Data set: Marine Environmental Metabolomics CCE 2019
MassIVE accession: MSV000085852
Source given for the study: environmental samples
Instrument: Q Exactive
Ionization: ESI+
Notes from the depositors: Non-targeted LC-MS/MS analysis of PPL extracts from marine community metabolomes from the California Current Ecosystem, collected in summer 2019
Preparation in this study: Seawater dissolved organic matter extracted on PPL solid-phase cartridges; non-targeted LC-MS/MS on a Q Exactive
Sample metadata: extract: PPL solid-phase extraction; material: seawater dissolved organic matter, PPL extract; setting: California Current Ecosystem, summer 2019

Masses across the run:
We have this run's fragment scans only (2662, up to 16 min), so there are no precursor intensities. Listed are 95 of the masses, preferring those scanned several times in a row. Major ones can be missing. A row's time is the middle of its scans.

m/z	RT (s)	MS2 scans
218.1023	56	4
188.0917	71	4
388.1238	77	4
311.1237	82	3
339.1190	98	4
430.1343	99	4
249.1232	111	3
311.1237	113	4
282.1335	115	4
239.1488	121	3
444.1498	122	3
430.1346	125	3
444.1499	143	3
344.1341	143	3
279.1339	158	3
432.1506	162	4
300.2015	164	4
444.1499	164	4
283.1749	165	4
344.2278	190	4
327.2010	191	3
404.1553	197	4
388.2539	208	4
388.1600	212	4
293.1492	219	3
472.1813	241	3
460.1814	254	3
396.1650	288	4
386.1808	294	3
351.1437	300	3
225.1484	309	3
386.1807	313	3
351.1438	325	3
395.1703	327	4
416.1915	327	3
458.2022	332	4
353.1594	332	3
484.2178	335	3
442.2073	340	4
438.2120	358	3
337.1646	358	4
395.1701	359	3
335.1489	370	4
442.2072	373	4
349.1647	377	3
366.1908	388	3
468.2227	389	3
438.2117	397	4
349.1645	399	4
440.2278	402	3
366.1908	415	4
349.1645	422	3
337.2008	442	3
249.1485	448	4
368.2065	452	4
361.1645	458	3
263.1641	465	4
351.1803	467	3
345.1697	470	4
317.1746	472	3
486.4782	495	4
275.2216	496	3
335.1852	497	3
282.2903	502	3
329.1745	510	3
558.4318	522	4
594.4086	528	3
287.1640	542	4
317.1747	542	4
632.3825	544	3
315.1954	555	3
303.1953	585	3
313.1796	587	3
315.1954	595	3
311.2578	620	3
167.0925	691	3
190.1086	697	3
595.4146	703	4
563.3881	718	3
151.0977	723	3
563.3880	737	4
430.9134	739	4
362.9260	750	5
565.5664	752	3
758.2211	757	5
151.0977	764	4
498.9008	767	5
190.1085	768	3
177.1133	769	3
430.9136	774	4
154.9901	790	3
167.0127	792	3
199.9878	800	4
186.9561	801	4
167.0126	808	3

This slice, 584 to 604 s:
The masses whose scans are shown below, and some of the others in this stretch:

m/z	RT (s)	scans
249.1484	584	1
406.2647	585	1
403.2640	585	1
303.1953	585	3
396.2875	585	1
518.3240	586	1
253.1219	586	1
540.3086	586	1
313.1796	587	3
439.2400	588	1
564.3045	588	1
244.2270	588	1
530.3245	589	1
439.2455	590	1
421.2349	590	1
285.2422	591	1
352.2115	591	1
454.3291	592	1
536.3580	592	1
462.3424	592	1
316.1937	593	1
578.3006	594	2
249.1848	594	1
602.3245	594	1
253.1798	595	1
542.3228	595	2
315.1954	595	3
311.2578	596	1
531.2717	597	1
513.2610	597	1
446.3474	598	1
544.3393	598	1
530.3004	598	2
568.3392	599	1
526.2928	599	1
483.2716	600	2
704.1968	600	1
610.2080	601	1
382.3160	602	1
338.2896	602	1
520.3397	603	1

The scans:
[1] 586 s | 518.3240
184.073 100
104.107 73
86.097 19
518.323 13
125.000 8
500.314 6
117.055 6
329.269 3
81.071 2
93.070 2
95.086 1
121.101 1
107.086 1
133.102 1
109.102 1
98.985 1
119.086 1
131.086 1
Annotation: Level 3: LPC 18:3 | C26H48NO7P | [M+H]+. The chain is known only by its carbons and double bonds.
Peak formulas, by exact mass:
86.097 C5H12N+
104.107 C5H14NO+
117.055 C5H9O3+
125.000 C2H6O4P+
184.073 C5H15NO4P+
500.314 C26H47NO6P+ (H2O lost)
518.323 C26H49NO7P+ (precursor)

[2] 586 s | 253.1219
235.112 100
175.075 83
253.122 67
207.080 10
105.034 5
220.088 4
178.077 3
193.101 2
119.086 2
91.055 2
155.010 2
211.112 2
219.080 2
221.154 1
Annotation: Ion C17H17O2+, likely [M+H]+ of C17H16O2; structure open.
Peak formulas, by exact mass:
105.034 C7H5O+
175.075 C11H11O2+ (C6H6 lost)
207.080 C15H11O+ (C2H6O lost)
235.112 C17H15O+ (H2O lost)
253.122 C17H17O2+ (precursor)

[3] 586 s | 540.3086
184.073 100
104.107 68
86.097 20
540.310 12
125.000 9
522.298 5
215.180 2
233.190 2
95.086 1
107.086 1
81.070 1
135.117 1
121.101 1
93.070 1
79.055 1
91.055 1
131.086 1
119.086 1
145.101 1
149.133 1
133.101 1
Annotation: Fragments are those of a lysophosphatidylcholine. Mass fits LPC 20:6, C28H46NO7P, as [M+H]+.
Peak formulas, by exact mass:
86.097 C5H12N+
104.107 C5H14NO+
125.000 C2H6O4P+
184.073 C5H15NO4P+
522.298 C28H45NO6P+ (H2O lost)
540.310 C28H47NO7P+ (precursor)

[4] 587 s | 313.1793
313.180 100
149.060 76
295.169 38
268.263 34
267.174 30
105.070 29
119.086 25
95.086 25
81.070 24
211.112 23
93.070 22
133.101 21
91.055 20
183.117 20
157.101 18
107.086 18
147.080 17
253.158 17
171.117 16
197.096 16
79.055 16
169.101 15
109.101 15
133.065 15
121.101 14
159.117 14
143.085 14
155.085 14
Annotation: Composition C20H25O3+; not identified further.
Peak formulas, by exact mass:
79.055 C6H7+
81.070 C6H9+
91.055 C7H7+
93.070 C7H9+
95.086 C7H11+
105.070 C8H9+
107.086 C8H11+
109.101 C8H13+
119.086 C9H11+
133.065 C9H9O+
143.085 C11H11+
147.080 C10H11O+
149.060 C9H9O2+
155.085 C12H11+
157.101 C12H13+
159.117 C12H15+
169.101 C13H13+
171.117 C13H15+
183.117 C14H15+
197.096 C14H13O+
211.112 C15H15O+
267.174 C19H23O+ (CH2O2 lost)
295.169 C20H23O2+ (H2O lost)
313.180 C20H25O3+ (precursor)

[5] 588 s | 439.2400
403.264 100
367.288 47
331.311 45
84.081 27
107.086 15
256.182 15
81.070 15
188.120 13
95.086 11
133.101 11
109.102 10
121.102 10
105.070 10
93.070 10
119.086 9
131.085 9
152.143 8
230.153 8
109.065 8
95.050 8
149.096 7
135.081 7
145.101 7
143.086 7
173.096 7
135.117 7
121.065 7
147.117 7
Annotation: Losses from the precursor: HCl to 403.264. Fragments with one fitting formula: 149.096 C10H13O+, 147.117 C11H15+, 143.086 C11H11+, 135.117 C10H15+, 135.081 C9H11O+, 121.065 C8H9O+, 119.086 C9H11+, 109.102 C8H13+, 109.065 C7H9O+, 107.086 C8H11+, 105.070 C8H9+, 95.086 C7H11+, 95.050 C6H7O+, 93.070 C7H9+, 84.081 C5H10N+, 81.070 C6H9+. Possible markers: 84.081 (lysine or pipecolate immonium).

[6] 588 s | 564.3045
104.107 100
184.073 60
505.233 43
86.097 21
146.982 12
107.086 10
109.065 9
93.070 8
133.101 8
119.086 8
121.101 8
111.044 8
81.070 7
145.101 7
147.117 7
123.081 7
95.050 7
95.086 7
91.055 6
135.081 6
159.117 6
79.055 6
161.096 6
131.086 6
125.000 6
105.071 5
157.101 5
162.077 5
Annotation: A weak lead: LPC 20:5, C28H48NO7P, [M+Na]+.
Peak formulas, by exact mass:
79.055 C6H7+
81.070 C6H9+
86.097 C5H12N+
91.055 C7H7+
93.070 C7H9+
95.050 C6H7O+
95.086 C7H11+
104.107 C5H14NO+
105.071 C8H9+
107.086 C8H11+
109.065 C7H9O+
111.044 C6H7O2+
119.086 C9H11+
123.081 C8H11O+
131.086 C10H11+
135.081 C9H11O+
146.982 C2H5NaO4P+
147.117 C11H15+
157.101 C12H13+
159.117 C12H15+
161.096 C11H13O+
162.077 C6H12NO4+
505.233 C25H39NaO7P+ (C3H9N lost)

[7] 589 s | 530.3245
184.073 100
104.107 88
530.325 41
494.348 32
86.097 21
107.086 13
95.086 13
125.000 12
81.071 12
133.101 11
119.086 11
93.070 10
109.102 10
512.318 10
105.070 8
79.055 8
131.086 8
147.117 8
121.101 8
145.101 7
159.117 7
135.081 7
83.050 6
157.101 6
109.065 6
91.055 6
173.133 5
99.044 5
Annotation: lysophosphatidylcholine; LPC 19:4; C27H48NO7P; [M+H]+.
Peak formulas, by exact mass:
79.055 C6H7+
81.071 C6H9+
83.050 C5H7O+
86.097 C5H12N+
91.055 C7H7+
93.070 C7H9+
95.086 C7H11+
99.044 C5H7O2+
104.107 C5H14NO+
105.070 C8H9+
107.086 C8H11+
109.065 C7H9O+
109.102 C8H13+
119.086 C9H11+
125.000 C2H6O4P+
131.086 C10H11+
135.081 C9H11O+
147.117 C11H15+
157.101 C12H13+
159.117 C12H15+
173.133 C13H17+
184.073 C5H15NO4P+
530.325 C27H49NO7P+ (precursor)

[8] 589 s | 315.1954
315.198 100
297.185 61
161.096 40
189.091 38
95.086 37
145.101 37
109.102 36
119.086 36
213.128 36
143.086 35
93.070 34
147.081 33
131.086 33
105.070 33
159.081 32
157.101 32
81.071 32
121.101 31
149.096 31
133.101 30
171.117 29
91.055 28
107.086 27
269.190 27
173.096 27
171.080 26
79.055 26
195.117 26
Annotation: Composition C20H27O3+; not identified further.
Peak formulas, by exact mass:
79.055 C6H7+
81.071 C6H9+
91.055 C7H7+
93.070 C7H9+
95.086 C7H11+
105.070 C8H9+
107.086 C8H11+
109.102 C8H13+
119.086 C9H11+
131.086 C10H11+
143.086 C11H11+
147.081 C10H11O+
149.096 C10H13O+
157.101 C12H13+
159.081 C11H11O+
161.096 C11H13O+
171.080 C12H11O+
171.117 C13H15+
173.096 C12H13O+
189.091 C12H13O2+
195.117 C15H15+
213.128 C15H17O+
269.190 C19H25O+ (CH2O2 lost)
297.185 C20H25O2+ (H2O lost)
315.198 C20H27O3+ (precursor)

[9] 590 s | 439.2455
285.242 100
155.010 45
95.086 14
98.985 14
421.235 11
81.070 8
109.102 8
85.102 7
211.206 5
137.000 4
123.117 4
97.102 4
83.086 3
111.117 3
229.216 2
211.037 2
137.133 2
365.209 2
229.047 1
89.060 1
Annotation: Composition C20H40O8P+; not identified further. Class: Glycerophospholipids.
Peak formulas, by exact mass:
81.070 C6H9+
85.102 C6H13+
95.086 C7H11+
98.985 H4O4P+
109.102 C8H13+
123.117 C9H15+
137.000 C3H6O4P+
155.010 C3H8O5P+
211.206 C14H27O+
285.242 C17H33O3+
421.235 C20H38O7P+ (H2O lost)

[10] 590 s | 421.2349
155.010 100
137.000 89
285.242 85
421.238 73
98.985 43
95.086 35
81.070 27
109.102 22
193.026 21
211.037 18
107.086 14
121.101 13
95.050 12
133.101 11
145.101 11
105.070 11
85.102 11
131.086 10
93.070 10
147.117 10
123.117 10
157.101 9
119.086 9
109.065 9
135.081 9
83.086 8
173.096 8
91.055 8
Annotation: A weak lead: LPG 14:0, C20H41O9P, [M+H-2H2O]+.
Peak formulas, by exact mass:
81.070 C6H9+
83.086 C6H11+
85.102 C6H13+
91.055 C7H7+
93.070 C7H9+
95.050 C6H7O+
95.086 C7H11+
98.985 H4O4P+
105.070 C8H9+
107.086 C8H11+
109.065 C7H9O+
109.102 C8H13+
119.086 C9H11+
123.117 C9H15+
131.086 C10H11+
135.081 C9H11O+
137.000 C3H6O4P+
147.117 C11H15+
155.010 C3H8O5P+
157.101 C12H13+
173.096 C12H13O+
193.026 C6H10O5P+
211.037 C6H12O6P+
285.242 C17H33O3+
421.238 C20H38O7P+ (precursor)

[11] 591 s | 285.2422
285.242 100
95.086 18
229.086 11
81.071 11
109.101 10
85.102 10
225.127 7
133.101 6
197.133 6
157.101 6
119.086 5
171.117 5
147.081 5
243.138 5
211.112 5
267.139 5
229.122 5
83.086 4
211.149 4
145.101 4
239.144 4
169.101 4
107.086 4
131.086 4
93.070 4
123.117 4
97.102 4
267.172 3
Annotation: Tentative composition C17H33O3+.

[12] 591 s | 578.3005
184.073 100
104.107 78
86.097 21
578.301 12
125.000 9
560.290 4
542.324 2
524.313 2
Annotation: Fragments with one fitting formula: 104.107 C5H14NO+, 86.097 C5H12N+. Possible markers: 104.107 (choline).

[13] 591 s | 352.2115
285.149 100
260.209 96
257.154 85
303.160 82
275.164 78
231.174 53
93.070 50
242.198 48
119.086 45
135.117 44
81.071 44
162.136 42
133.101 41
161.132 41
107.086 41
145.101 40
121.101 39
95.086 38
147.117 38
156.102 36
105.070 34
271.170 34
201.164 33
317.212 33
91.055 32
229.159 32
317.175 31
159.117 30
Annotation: Composition C19H30NO5+; not identified further.
Peak formulas, by exact mass:
81.071 C6H9+
91.055 C7H7+
93.070 C7H9+
95.086 C7H11+
105.070 C8H9+
107.086 C8H11+
119.086 C9H11+
135.117 C10H15+
147.117 C11H15+
156.102 C8H14NO2+
159.117 C12H15+
161.132 C12H17+
201.164 C15H21+
229.159 C16H21O+
231.174 C16H23O+
257.154 C17H21O2+
271.170 C18H23O2+
275.164 C17H23O3+ (C2H7NO2 lost)
285.149 C18H21O3+
303.160 C18H23O4+

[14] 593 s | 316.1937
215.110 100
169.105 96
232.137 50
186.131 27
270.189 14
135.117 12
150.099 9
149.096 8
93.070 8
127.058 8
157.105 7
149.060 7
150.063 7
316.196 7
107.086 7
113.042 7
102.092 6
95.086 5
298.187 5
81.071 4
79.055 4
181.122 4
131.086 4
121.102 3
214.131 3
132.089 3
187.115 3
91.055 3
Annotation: Ion C16H30NO3S+, likely [M+H]+ of C16H29NO3S; structure open.
Peak formulas, by exact mass:
81.071 C6H9+
93.070 C7H9+
95.086 C7H11+
102.092 C5H12NO+
107.086 C8H11+
113.042 C6H9S+
127.058 C7H11S+
135.117 C10H15+
149.060 C9H9O2+
149.096 C10H13O+
157.105 C9H17S+
169.105 C10H17S+
186.131 C10H20NS+
215.110 C11H19O2S+
232.137 C11H22NO2S+ (C5H8O lost)
270.189 C15H28NOS+ (CH2O2 lost)
316.196 C16H30NO3S+ (precursor)

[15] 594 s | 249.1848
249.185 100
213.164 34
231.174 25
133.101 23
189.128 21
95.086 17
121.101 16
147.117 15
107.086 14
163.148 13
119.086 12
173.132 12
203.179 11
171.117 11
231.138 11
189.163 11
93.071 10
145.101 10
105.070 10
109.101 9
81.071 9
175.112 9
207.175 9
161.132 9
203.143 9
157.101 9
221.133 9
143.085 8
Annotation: Composition C16H25O2+; not identified further.
Peak formulas, by exact mass:
81.071 C6H9+
93.071 C7H9+
95.086 C7H11+
105.070 C8H9+
107.086 C8H11+
109.101 C8H13+
119.086 C9H11+
147.117 C11H15+
161.132 C12H17+ (C4H8O2 lost)
163.148 C12H19+ (C4H6O2 lost)
171.117 C13H15+
173.132 C13H17+ (C3H8O2 lost)
175.112 C12H15O+ (C4H10O lost)
189.128 C13H17O+ (C3H8O lost)
189.163 C14H21+ (C2H4O2 lost)
203.143 C14H19O+ (C2H6O lost)
203.179 C15H23+ (CH2O2 lost)
207.175 C14H23O+ (C2H2O lost)
213.164 C16H21+ (2 H2O lost)
249.185 C16H25O2+ (precursor)

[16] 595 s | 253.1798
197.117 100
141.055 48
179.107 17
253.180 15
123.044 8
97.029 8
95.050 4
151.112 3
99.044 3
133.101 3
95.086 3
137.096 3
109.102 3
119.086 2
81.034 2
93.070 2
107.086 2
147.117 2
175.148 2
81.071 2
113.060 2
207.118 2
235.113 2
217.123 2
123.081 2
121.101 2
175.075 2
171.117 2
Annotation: Composition C15H25O3+; not identified further. May be an in-source fragment.
Peak formulas, by exact mass:
95.050 C6H7O+
97.029 C5H5O2+
123.044 C7H7O2+
141.055 C7H9O3+
179.107 C11H15O2+ (C4H10O lost)
197.117 C11H17O3+ (C4H8 lost)
253.180 C15H25O3+ (precursor)

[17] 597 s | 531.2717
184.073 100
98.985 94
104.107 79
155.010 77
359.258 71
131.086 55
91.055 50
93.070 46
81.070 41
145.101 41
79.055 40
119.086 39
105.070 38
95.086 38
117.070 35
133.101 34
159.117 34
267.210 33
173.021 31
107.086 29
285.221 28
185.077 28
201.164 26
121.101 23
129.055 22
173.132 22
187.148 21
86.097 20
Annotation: Fragments with one fitting formula: 131.086 C10H11+, 129.055 C6H9O3+, 119.086 C9H11+, 117.070 C9H9+, 107.086 C8H11+, 105.070 C8H9+, 104.107 C5H14NO+, 95.086 C7H11+, 93.070 C7H9+, 91.055 C7H7+, 86.097 C5H12N+, 81.070 C6H9+, 79.055 C6H7+. Possible markers: 104.107 (choline), 91.055 (benzyl or tropylium).

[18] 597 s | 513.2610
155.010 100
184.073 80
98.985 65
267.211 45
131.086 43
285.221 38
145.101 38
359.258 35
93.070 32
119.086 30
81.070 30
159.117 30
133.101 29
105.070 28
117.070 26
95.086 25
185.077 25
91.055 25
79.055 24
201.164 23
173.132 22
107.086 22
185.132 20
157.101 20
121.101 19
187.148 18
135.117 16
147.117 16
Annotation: Fragments with one fitting formula: 131.086 C10H11+, 119.086 C9H11+, 117.070 C9H9+, 107.086 C8H11+, 105.070 C8H9+, 95.086 C7H11+, 93.070 C7H9+, 91.055 C7H7+, 81.070 C6H9+, 79.055 C6H7+. Possible markers: 91.055 (benzyl or tropylium).

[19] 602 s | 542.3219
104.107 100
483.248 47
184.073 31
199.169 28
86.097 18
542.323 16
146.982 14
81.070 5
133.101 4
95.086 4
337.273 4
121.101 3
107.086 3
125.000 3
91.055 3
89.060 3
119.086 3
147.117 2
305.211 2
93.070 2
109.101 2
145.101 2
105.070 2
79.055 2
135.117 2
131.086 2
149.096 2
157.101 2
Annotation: Ion C26H50NNaO7P+, likely [M+Na]+ of C26H50NO7P; structure open.
Peak formulas, by exact mass:
81.070 C6H9+
86.097 C5H12N+
104.107 C5H14NO+
146.982 C2H5NaO4P+
199.169 C12H23O2+
483.248 C23H41NaO7P+ (C3H9N lost)
542.323 C26H50NNaO7P+ (precursor)

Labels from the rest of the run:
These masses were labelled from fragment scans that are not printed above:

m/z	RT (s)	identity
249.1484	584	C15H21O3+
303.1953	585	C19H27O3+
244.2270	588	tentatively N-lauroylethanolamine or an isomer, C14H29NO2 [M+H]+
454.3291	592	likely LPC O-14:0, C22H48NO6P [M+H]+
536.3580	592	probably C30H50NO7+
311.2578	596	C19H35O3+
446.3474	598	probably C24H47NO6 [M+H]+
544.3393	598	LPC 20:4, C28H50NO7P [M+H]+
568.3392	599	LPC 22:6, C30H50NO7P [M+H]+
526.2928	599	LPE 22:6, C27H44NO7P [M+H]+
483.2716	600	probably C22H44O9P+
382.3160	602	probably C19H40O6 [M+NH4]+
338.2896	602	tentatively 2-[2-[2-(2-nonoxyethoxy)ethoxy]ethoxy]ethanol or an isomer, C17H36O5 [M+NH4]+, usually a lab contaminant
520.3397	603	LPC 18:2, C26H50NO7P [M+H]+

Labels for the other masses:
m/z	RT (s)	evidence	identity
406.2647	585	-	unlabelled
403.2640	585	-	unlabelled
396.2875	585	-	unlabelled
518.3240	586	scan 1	LPC 18:3, C26H48NO7P [M+H]+
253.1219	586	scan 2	probably C17H16O2 [M+H]+
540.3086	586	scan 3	LPC 20:6, C28H46NO7P [M+H]+
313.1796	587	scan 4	C20H25O3+
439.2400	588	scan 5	unlabelled
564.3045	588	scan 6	tentatively LPC 20:5, C28H48NO7P [M+Na]+
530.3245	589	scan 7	LPC 19:4, C27H48NO7P [M+H]+
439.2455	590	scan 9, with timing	probably [M+H-H2O]+ of the molecule that gives 421.2349 (tentatively LPG 14:0)
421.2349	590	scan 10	tentatively LPG 14:0, C20H41O9P [M+H-2H2O]+
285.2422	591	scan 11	tentatively C17H33O3+
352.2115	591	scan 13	C19H30NO5+
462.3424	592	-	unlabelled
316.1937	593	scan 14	probably C16H29NO3S [M+H]+
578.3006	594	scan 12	unlabelled
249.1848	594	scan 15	C16H25O2+
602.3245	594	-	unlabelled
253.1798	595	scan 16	C15H25O3+
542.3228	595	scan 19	probably C26H50NO7P [M+Na]+
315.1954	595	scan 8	C20H27O3+
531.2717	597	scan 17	unlabelled
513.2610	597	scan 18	unlabelled
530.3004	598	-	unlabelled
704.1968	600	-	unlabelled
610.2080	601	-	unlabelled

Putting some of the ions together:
- At 590 s, 2 masses probably come from one molecule, tentatively LPG 14:0 (C20H41O9P): 421.2349 [M+H-2H2O]+ and 439.2455 [M+H-H2O]+.